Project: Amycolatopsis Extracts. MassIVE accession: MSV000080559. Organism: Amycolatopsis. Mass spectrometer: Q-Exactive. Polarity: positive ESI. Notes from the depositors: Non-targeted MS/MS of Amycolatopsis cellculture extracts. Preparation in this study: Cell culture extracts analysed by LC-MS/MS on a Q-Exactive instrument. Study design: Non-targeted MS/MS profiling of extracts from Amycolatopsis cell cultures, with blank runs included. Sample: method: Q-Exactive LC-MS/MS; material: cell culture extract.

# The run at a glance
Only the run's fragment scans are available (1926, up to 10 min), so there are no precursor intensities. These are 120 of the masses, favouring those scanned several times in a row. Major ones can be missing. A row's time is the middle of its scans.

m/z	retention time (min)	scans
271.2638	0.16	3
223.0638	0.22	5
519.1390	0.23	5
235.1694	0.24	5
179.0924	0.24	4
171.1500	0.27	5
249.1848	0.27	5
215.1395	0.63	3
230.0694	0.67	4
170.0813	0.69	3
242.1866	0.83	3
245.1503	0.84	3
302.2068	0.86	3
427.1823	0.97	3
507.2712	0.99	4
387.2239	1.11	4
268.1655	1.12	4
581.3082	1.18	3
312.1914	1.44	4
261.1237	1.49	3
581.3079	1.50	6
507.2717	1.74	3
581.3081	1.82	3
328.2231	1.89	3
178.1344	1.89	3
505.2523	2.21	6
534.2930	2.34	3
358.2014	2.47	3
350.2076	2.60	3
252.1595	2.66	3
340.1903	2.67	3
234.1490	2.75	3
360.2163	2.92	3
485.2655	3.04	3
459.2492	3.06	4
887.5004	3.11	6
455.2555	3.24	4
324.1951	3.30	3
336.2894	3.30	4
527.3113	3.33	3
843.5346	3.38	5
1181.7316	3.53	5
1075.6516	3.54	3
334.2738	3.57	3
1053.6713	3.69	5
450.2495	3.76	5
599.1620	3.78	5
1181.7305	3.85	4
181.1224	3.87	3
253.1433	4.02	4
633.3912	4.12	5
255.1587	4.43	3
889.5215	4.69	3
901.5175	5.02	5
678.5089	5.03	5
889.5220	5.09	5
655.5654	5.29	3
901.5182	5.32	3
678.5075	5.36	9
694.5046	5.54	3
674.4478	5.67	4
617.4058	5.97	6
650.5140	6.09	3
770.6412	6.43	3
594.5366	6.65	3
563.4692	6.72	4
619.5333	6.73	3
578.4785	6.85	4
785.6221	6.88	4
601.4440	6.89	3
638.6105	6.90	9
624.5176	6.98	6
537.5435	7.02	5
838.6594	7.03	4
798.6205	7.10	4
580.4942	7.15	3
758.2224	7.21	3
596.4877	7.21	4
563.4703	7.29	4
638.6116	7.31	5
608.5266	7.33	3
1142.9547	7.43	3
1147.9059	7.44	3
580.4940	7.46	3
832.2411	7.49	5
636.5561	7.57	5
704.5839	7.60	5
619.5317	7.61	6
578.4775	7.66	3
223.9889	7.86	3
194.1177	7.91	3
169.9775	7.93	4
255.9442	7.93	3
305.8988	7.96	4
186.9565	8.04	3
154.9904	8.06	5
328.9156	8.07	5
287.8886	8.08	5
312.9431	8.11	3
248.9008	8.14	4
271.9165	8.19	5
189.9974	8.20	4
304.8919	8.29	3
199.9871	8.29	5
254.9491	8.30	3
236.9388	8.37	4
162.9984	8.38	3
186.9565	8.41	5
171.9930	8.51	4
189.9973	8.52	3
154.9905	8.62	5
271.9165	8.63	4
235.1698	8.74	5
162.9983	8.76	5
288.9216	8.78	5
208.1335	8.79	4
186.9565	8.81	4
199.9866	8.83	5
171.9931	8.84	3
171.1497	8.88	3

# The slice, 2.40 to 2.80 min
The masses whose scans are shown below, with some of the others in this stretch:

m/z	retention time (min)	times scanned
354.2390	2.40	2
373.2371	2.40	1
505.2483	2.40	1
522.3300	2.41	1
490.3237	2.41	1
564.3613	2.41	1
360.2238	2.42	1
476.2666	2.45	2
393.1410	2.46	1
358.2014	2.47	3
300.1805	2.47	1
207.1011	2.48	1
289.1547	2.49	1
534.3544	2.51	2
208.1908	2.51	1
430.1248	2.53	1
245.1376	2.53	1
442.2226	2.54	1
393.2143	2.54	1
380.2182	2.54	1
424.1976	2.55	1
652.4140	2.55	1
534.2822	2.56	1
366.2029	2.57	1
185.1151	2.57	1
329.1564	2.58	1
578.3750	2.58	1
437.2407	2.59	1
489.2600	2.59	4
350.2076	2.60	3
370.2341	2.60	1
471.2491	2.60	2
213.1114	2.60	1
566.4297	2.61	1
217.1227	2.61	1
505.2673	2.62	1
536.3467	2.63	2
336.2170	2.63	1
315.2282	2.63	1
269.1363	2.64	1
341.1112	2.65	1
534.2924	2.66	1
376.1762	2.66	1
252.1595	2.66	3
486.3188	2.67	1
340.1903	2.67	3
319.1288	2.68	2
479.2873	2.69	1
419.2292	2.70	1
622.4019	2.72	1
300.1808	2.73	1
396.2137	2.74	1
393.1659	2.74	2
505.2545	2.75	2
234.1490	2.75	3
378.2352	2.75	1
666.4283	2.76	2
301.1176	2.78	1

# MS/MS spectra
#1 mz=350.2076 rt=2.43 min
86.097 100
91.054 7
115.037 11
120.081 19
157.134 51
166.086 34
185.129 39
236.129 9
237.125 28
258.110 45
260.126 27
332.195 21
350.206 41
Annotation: [M+H]+ of C18H27N3O4; a weak lead is Ile-Ala-Phe, CCC(C)C(N)C(=O)NC(C)C(=O)NC(Cc1ccccc1)C(=O)O or something close to it. Class: Polypeptides.
Peak formulas, by exact mass: 86.097 C5H12N+; 91.054 C7H7+; 120.081 C8H10N+; 157.134 C8H17N2O+; 166.086 C9H12NO2+; 185.129 C9H17N2O2+; 236.129 C13H18NO3+; 237.125 C12H17N2O3+; 350.206 precursor

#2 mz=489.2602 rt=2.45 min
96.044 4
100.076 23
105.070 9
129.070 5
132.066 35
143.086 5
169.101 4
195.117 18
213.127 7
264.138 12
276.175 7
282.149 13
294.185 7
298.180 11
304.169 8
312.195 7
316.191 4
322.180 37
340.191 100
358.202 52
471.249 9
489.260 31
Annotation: The ion is C26H37N2O7+. Class: Organooxygen compounds.
Peak formulas, by exact mass: 100.076 C5H10NO+; 105.070 C8H9+; 129.070 C10H9+; 132.066 C5H10NO3+; 143.086 C11H11+; 169.101 C13H13+; 195.117 C15H15+; 213.127 C15H17O+; 264.138 C18H18NO+; 276.175 C20H22N+; 282.149 C18H20NO2+; 294.185 C20H24NO+; 298.180 C19H24NO2+; 312.195 C20H26NO2+; 316.191 C19H26NO3+; 322.180 C21H24NO2+; 340.191 C21H26NO3+; 358.202 C21H28NO4+; 471.249 C26H35N2O6+ (loss of H2O); 489.260 precursor
Possible structures for C26H38N2O8 [M+H-H2O]+ (probability): Macrotermycin D, CC1CNC(=O)C2C3C=CC(C)(O)C(OC4OCC(O)C(O)C4N)C=CC=CC3C=CC2C(O)C1O (24%); Macrotermycin C, CC1CNC(=O)C=CC=CC(C)(O)C(OC2OCC(O)C(O)C2N)C=CC=CC=CC=CC(O)C1O (8%); not listed (68%)

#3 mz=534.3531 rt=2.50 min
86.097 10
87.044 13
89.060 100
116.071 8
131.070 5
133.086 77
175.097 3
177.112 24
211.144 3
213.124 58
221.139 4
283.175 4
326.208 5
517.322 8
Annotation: Tentative composition C29H48N3O6+.
Peak formulas, by exact mass: 86.097 C5H12N+; 87.044 C4H7O2+; 116.071 C5H10NO2+; 131.070 C6H11O3+; 213.124 C10H17N2O3+; 326.208 C16H28N3O4+

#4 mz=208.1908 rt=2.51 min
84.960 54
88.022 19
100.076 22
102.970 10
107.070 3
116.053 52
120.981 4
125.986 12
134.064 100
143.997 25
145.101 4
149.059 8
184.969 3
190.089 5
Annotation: Tentative composition C10H26NO3+. The call may need more than this one scan. Some main peaks are unassigned, so the spectrum may be mixed.

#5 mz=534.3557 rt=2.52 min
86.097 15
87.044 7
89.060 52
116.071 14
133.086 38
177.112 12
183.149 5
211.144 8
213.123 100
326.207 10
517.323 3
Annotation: Tentative composition C29H48N3O6+.
Peak formulas, by exact mass: 86.097 C5H12N+; 87.044 C4H7O2+; 116.071 C5H10NO2+; 183.149 C10H19N2O+; 211.144 C11H19N2O2+; 213.123 C10H17N2O3+; 326.207 C16H28N3O4+

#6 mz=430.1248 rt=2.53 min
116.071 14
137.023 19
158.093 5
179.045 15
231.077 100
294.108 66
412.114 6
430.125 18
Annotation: Candidate ion formulas, none certain: C20H20N3O8+ 0.75. Top candidate: [M+H]+ of C20H19N3O8. Under C20H20N3O8+: peaks explained: 412.114 C20H18N3O7+, 294.108 C13H16N3O5+, 231.077 C12H11N2O3+, 179.045 C8H7N2O3+, 158.093 C6H12N3O2+, 137.023 C7H5O3+, 116.071 C5H10NO2+.

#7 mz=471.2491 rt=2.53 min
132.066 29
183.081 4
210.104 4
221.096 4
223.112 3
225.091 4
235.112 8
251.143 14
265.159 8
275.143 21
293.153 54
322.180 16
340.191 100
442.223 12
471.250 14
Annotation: The ion is C26H35N2O6+. This ion alone may not settle the call.
Peak formulas, by exact mass: 132.066 C5H10NO3+; 225.091 C15H13O2+; 235.112 C17H15O+; 251.143 C18H19O+; 265.159 C19H21O+; 275.143 C20H19O+; 293.153 C20H21O2+; 322.180 C21H24NO2+; 340.191 C21H26NO3+; 442.223 C25H32NO6+ (loss of CH3N); 471.250 precursor

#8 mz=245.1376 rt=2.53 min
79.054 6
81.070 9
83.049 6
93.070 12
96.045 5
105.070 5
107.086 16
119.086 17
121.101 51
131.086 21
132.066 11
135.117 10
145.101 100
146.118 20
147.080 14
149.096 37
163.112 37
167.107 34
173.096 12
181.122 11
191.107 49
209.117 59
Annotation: C12H21O5+; most likely C12H20O5 as [M+H]+. No structure assigned.
Peak formulas, by exact mass: 79.054 C6H7+; 81.070 C6H9+; 83.049 C5H7O+; 93.070 C7H9+; 105.070 C8H9+; 107.086 C8H11+; 119.086 C9H11+; 121.101 C9H13+; 131.086 C10H11+; 135.117 C10H15+; 145.101 C11H13+; 147.080 C10H11O+; 149.096 C10H13O+; 163.112 C11H15O+; 167.107 C10H15O2+ (loss of C2H6O3); 173.096 C12H13O+; 181.122 C11H17O2+ (loss of CH2O2 + H2O); 191.107 C12H15O2+ (loss of 3 H2O); 209.117 C12H17O3+ (loss of 2 H2O)

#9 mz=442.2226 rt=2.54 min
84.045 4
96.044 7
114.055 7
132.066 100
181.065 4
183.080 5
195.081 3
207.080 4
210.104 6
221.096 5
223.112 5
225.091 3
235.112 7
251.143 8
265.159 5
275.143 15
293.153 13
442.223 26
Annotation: Tentative composition C25H32NO6+.
Peak formulas, by exact mass: 96.044 C5H6NO+; 114.055 C5H8NO2+; 132.066 C5H10NO3+; 183.080 C13H11O+; 207.080 C15H11O+; 221.096 C16H13O+; 223.112 C16H15O+; 235.112 C17H15O+; 251.143 C18H19O+; 265.159 C19H21O+; 275.143 C20H19O+; 293.153 C20H21O2+; 442.223 precursor

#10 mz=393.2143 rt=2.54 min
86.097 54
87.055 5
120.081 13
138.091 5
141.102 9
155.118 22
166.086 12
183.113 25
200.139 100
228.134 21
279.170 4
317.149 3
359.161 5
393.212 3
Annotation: C19H29N4O5+; most likely C19H28N4O5 as [M+H]+. No structure assigned.
Peak formulas, by exact mass: 86.097 C5H12N+; 87.055 C3H7N2O+; 120.081 C8H10N+; 138.091 C8H12NO+; 141.102 C7H13N2O+; 155.118 C8H15N2O+; 166.086 C9H12NO2+; 183.113 C9H15N2O2+; 200.139 C9H18N3O2+; 228.134 C10H18N3O3+; 393.212 precursor
Possible structures for C19H28N4O5 [M+H]+ (probability): Asn-Ile-Phe, CCC(C)C(NC(=O)C(N)CC(N)=O)C(=O)NC(Cc1ccccc1)C(=O)O (6%); Asn-Leu-Phe, CC(C)CC(NC(=O)C(N)CC(N)=O)C(=O)NC(Cc1ccccc1)C(=O)O (5%); not listed (89%)

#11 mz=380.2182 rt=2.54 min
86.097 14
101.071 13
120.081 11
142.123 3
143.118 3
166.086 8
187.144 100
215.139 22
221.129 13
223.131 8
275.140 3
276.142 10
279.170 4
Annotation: C19H30N3O5+; most likely C19H29N3O5 as [M+H]+. No structure assigned.
Peak formulas, by exact mass: 86.097 C5H12N+; 101.071 C4H9N2O+; 120.081 C8H10N+; 166.086 C9H12NO2+; 187.144 C9H19N2O2+; 215.139 C10H19N2O3+; 221.129 C12H17N2O2+
Possible structures for C19H29N3O5 [M+H]+ (probability): Thr-Ile-Phe, CCC(C)C(NC(=O)C(N)C(C)O)C(=O)NC(Cc1ccccc1)C(=O)O (44%); Thr-Leu-Phe, CC(C)CC(NC(=O)C(N)C(C)O)C(=O)NC(Cc1ccccc1)C(=O)O (7%); not listed (49%)

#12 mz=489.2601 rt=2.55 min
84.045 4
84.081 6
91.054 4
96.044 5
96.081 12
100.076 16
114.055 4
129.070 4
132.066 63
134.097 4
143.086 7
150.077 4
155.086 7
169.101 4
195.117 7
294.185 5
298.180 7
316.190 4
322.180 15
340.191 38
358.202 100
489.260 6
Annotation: The ion is C26H37N2O7+. Class: Organooxygen compounds.
Peak formulas, by exact mass: 84.081 C5H10N+; 91.054 C7H7+; 96.044 C5H6NO+; 96.081 C6H10N+; 100.076 C5H10NO+; 114.055 C5H8NO2+; 129.070 C10H9+; 132.066 C5H10NO3+; 143.086 C11H11+; 150.077 C5H12NO4+; 155.086 C12H11+; 169.101 C13H13+; 195.117 C15H15+; 294.185 C20H24NO+; 298.180 C19H24NO2+; 316.190 C19H26NO3+; 322.180 C21H24NO2+; 340.191 C21H26NO3+; 358.202 C21H28NO4+; 489.260 precursor
Possible structures for C26H38N2O8 [M+H-H2O]+ (probability): Macrotermycin D, CC1CNC(=O)C2C3C=CC(C)(O)C(OC4OCC(O)C(O)C4N)C=CC=CC3C=CC2C(O)C1O (24%); Macrotermycin C, CC1CNC(=O)C=CC=CC(C)(O)C(OC2OCC(O)C(O)C2N)C=CC=CC=CC=CC(O)C1O (8%); not listed (68%)

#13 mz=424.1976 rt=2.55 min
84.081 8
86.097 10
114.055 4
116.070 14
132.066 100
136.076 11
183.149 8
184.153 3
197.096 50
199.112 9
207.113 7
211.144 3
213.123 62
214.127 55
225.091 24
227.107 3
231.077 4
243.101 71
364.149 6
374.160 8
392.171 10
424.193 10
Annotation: Precursor loses CH4O to 392.171. Small ions: 136.076 C8H10NO+, 132.066 C5H10NO3+, 116.070 C5H10NO2+, 86.097 C5H12N+, 84.081 C5H10N+.

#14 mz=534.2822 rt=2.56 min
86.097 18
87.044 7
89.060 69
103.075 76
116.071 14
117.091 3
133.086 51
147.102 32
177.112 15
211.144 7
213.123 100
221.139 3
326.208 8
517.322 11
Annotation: Small ions: 116.071 C5H10NO2+, 89.060 C4H9O2+, 87.044 C4H7O2+, 86.097 C5H12N+. Candidate ion formulas, none certain: C27H40N3O8+ 0.09.

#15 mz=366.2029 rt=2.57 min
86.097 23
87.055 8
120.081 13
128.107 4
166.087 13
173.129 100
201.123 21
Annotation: [M+H]+ of C18H27N3O5; a weak lead is Ser-Leu-Phe, CC(C)CC(NC(=O)C(N)CO)C(=O)NC(Cc1ccccc1)C(=O)O or something close to it.
Peak formulas, by exact mass: 86.097 C5H12N+; 87.055 C3H7N2O+; 120.081 C8H10N+; 128.107 C7H14NO+; 166.087 C9H12NO2+; 173.129 C8H17N2O2+; 201.123 C9H17N2O3+
Possible structures for C18H27N3O5 [M+H]+ (probability): Ser-Leu-Phe, CC(C)CC(NC(=O)C(N)CO)C(=O)NC(Cc1ccccc1)C(=O)O (26%); Ser-Ile-Phe, CCC(C)C(NC(=O)C(N)CO)C(=O)NC(Cc1ccccc1)C(=O)O (7%); not listed (67%)

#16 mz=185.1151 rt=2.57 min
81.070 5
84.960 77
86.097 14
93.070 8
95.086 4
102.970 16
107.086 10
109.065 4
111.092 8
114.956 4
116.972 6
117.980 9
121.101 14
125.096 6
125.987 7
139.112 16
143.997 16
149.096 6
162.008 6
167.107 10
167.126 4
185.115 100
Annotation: Small ions: 111.092 C6H11N2+, 93.070 C7H9+.

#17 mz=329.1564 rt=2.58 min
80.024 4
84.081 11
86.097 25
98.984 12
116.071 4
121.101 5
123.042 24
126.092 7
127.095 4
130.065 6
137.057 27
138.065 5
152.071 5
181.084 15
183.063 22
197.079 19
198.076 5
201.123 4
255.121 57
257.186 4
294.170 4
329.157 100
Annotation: Small ions: 126.092 C7H12NO+, 121.101 C9H13+, 116.071 C5H10NO2+, 86.097 C5H12N+, 84.081 C5H10N+, 80.024 C3H2N3+.

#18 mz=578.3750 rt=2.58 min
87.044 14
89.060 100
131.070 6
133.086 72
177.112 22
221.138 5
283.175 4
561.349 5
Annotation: C25H56NO13+; most likely C25H52O13 as [M+NH4]+. No structure assigned. Class: Organooxygen compounds.
Peak formulas, by exact mass: 87.044 C4H7O2+; 89.060 C4H9O2+; 131.070 C6H11O3+; 133.086 C6H13O3+; 177.112 C8H17O4+; 221.138 C10H21O5+; 561.349 C25H53O13+ (loss of NH3)

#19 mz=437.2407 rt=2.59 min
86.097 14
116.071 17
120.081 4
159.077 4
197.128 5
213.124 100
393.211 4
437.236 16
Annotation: C21H33N4O6+; most likely C21H32N4O6 as [M+H]+. No structure assigned.
Peak formulas, by exact mass: 86.097 C5H12N+; 116.071 C5H10NO2+; 197.128 C10H17N2O2+; 213.124 C10H17N2O3+; 437.236 precursor
Possible structures for C21H32N4O6 [M+H]+ (probability): CCC(C)C(NC(=O)C1CCC(=O)N1)C(=O)N1CCCC1C(=O)N1CCCC1C(=O)O (in silico) (7%); CC(C)CC(NC(=O)C1CCC(=O)N1)C(=O)N1CCCC1C(=O)N1CCCC1C(=O)O (in silico) (4%); not listed (89%)

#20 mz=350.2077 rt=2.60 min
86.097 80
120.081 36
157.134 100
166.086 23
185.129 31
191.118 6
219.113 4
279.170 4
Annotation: [M+H]+ of C18H27N3O4; probably Ile-Ala-Phe, CCC(C)C(N)C(=O)NC(C)C(=O)NC(Cc1ccccc1)C(=O)O or a near isomer.
Peak formulas, by exact mass: 86.097 C5H12N+; 120.081 C8H10N+; 157.134 C8H17N2O+; 166.086 C9H12NO2+; 185.129 C9H17N2O2+; 191.118 C11H15N2O+

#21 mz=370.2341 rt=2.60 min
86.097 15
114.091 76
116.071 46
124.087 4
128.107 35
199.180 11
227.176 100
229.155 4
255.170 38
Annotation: C18H32N3O5+; most likely C18H31N3O5 as [M+H]+. No structure assigned.
Peak formulas, by exact mass: 86.097 C5H12N+; 114.091 C6H12NO+; 116.071 C5H10NO2+; 128.107 C7H14NO+; 199.180 C11H23N2O+; 227.176 C12H23N2O2+; 255.170 C13H23N2O3+

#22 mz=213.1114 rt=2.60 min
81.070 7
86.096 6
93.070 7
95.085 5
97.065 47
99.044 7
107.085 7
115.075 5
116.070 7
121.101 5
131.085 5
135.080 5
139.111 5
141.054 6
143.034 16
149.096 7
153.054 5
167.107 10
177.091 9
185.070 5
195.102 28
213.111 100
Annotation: Precursor loses H2O to 195.102, 2 H2O to 177.091, CH2O2 to 167.107, CH2O2 + H2O to 149.096. Small ions: 121.101 C9H13+, 107.085 C8H11+, 95.085 C7H11+, 93.070 C7H9+, 81.070 C6H9+.

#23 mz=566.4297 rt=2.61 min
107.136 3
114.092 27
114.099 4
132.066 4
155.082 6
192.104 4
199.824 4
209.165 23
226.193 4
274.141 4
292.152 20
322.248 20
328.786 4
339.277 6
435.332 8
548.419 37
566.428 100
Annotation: [M+H]+ of C30H55N5O5; best candidate, uncertain: O=C1CCCCCNC(=O)CCCCCNC(=O)CCCCCNC(=O)CCCCCNC(=O)CCCCCN1.
Peak formulas, by exact mass: 114.092 C6H12NO+; 132.066 C5H10NO3+; 155.082 C7H11N2O2+; 209.165 C12H21N2O+; 226.193 C12H24N3O+; 274.141 C11H20N3O5+; 292.152 C14H20N4O3+•; 322.248 C18H32N3O2+; 339.277 C18H35N4O2+; 435.332 C24H43N4O3+; 548.419 C30H54N5O4+ (loss of H2O); 566.428 precursor
Possible structures for C30H55N5O5 [M+H]+ (probability): O=C1CCCCCNC(=O)CCCCCNC(=O)CCCCCNC(=O)CCCCCNC(=O)CCCCCN1 (52%); not listed (48%)

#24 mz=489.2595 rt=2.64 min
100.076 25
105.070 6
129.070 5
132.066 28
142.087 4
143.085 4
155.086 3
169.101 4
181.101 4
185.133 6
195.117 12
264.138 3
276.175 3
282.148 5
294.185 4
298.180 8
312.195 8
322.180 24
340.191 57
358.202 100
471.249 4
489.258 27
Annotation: The ion is C26H37N2O7+.
Peak formulas, by exact mass: 100.076 C5H10NO+; 105.070 C8H9+; 129.070 C10H9+; 132.066 C5H10NO3+; 142.087 C7H12NO2+; 185.133 C14H17+; 195.117 C15H15+; 282.148 C18H20NO2+; 298.180 C19H24NO2+; 312.195 C20H26NO2+; 322.180 C21H24NO2+; 340.191 C21H26NO3+; 358.202 C21H28NO4+; 471.249 C26H35N2O6+ (loss of H2O); 489.258 precursor
Possible structures for C26H38N2O8 [M+H-H2O]+ (probability): Macrotermycin D, CC1CNC(=O)C2C3C=CC(C)(O)C(OC4OCC(O)C(O)C4N)C=CC=CC3C=CC2C(O)C1O (24%); Macrotermycin C, CC1CNC(=O)C=CC=CC(C)(O)C(OC2OCC(O)C(O)C2N)C=CC=CC=CC=CC(O)C1O (8%); not listed (68%)

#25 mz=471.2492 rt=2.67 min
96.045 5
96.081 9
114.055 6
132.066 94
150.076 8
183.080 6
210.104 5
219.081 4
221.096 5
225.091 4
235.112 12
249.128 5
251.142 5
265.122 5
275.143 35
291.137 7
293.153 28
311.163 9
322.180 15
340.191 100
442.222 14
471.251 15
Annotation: The ion is C26H35N2O6+. This ion alone may not settle the call.
Peak formulas, by exact mass: 96.045 C5H6NO+; 96.081 C6H10N+; 114.055 C5H8NO2+; 132.066 C5H10NO3+; 150.076 C5H12NO4+; 183.080 C13H11O+; 221.096 C16H13O+; 235.112 C17H15O+; 249.128 C18H17O+; 251.142 C18H19O+; 265.122 C18H17O2+; 275.143 C20H19O+; 291.137 C20H19O2+; 293.153 C20H21O2+; 311.163 C20H23O3+; 322.180 C21H24NO2+; 340.191 C21H26NO3+; 442.222 C25H32NO6+ (loss of CH3N); 471.251 precursor

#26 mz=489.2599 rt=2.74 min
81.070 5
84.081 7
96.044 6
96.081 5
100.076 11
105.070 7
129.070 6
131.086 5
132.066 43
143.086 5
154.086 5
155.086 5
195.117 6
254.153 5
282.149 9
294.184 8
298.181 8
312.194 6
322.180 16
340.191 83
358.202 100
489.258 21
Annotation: The ion is C26H37N2O7+. Class: Organooxygen compounds.
Peak formulas, by exact mass: 81.070 C6H9+; 84.081 C5H10N+; 96.044 C5H6NO+; 96.081 C6H10N+; 100.076 C5H10NO+; 105.070 C8H9+; 129.070 C10H9+; 131.086 C10H11+; 132.066 C5H10NO3+; 143.086 C11H11+; 154.086 C8H12NO2+; 155.086 C12H11+; 195.117 C15H15+; 254.153 C17H20NO+; 282.149 C18H20NO2+; 298.181 C19H24NO2+; 312.194 C20H26NO2+; 322.180 C21H24NO2+; 340.191 C21H26NO3+; 358.202 C21H28NO4+; 489.258 precursor
Possible structures for C26H38N2O8 [M+H-H2O]+ (probability): Macrotermycin D, CC1CNC(=O)C2C3C=CC(C)(O)C(OC4OCC(O)C(O)C4N)C=CC=CC3C=CC2C(O)C1O (24%); Macrotermycin C, CC1CNC(=O)C=CC=CC(C)(O)C(OC2OCC(O)C(O)C2N)C=CC=CC=CC=CC(O)C1O (8%); not listed (68%)

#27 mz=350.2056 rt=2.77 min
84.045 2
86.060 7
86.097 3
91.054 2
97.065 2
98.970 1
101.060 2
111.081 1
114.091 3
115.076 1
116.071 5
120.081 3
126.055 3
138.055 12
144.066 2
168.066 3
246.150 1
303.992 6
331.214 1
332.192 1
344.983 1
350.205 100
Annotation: Small ions: 168.066 C8H10NO3+, 144.066 C6H10NO3+, 138.055 C7H8NO2+, 120.081 C8H10N+, 116.071 C5H10NO2+, 115.076 C6H11O2+, 111.081 C7H11O+, 101.060 C5H9O2+, 97.065 C6H9O+, 91.054 C7H7+, 86.097 C5H12N+, 86.060 C4H8NO+, 84.045 C4H6NO+.

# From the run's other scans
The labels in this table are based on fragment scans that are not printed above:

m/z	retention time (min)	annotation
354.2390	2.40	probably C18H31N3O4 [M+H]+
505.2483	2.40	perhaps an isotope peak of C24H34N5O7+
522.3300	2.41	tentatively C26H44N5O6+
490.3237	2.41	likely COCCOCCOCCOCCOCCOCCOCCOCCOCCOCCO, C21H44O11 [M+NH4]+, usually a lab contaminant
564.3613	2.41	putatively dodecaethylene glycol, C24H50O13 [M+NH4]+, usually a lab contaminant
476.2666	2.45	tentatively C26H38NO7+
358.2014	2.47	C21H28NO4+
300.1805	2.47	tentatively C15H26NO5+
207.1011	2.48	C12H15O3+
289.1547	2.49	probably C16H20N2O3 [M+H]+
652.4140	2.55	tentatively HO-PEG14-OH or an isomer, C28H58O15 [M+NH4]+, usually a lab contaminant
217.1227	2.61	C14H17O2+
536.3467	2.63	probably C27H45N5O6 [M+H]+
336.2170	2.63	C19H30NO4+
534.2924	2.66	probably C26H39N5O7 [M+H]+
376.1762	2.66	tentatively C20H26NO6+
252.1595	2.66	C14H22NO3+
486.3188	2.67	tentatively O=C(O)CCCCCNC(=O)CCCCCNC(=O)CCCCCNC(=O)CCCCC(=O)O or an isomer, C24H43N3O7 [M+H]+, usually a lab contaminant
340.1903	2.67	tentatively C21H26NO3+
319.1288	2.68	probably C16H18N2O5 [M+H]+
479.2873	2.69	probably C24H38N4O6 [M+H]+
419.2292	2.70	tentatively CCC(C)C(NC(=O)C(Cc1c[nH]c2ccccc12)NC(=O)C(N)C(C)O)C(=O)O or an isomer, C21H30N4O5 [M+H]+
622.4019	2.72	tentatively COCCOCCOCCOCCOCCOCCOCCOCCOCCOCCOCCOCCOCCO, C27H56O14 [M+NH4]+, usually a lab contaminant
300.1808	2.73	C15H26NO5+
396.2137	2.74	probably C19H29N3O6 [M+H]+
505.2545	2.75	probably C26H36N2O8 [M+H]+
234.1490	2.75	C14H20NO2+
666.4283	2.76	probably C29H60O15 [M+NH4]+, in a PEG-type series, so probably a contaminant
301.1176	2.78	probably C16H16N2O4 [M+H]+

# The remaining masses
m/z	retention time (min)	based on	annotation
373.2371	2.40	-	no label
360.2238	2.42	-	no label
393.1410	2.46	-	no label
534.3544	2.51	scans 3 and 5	tentatively C29H48N3O6+
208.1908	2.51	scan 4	tentatively C10H26NO3+ (the spectrum may be mixed)
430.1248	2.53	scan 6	no label
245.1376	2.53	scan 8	probably C12H20O5 [M+H]+
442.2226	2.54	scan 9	tentatively C25H32NO6+
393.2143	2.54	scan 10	probably C19H28N4O5 [M+H]+
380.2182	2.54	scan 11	probably C19H29N3O5 [M+H]+
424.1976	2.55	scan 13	no label
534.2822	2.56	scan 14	no label
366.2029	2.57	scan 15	tentatively Ser-Leu-Phe or an isomer, C18H27N3O5 [M+H]+
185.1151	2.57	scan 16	no label
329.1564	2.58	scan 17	no label
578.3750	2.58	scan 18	probably C25H52O13 [M+NH4]+, in a PEG-type series, so probably a contaminant
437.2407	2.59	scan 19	probably C21H32N4O6 [M+H]+
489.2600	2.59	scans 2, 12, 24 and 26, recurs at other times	C26H37N2O7+ (perhaps background, or a peak's tail)
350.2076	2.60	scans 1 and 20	likely Ile-Ala-Phe or an isomer, C18H27N3O4 [M+H]+
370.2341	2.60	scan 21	probably C18H31N3O5 [M+H]+
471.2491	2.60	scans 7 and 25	probably C26H35N2O6+
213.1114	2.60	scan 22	no label
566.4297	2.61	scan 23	tentatively O=C1CCCCCNC(=O)CCCCCNC(=O)CCCCCNC(=O)CCCCCNC(=O)CCCCCN1, C30H55N5O5 [M+H]+, usually a lab contaminant
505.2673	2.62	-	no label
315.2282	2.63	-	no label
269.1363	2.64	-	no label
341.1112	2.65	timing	probably [M+Na]+ of the molecule that gives 319.1288 (C16H18N2O5)
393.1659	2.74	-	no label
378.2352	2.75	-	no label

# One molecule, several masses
- At 2.68 min, 2 masses probably come from one molecule, C16H18N2O5: 319.1288 [M+H]+ and 341.1112 [M+Na]+.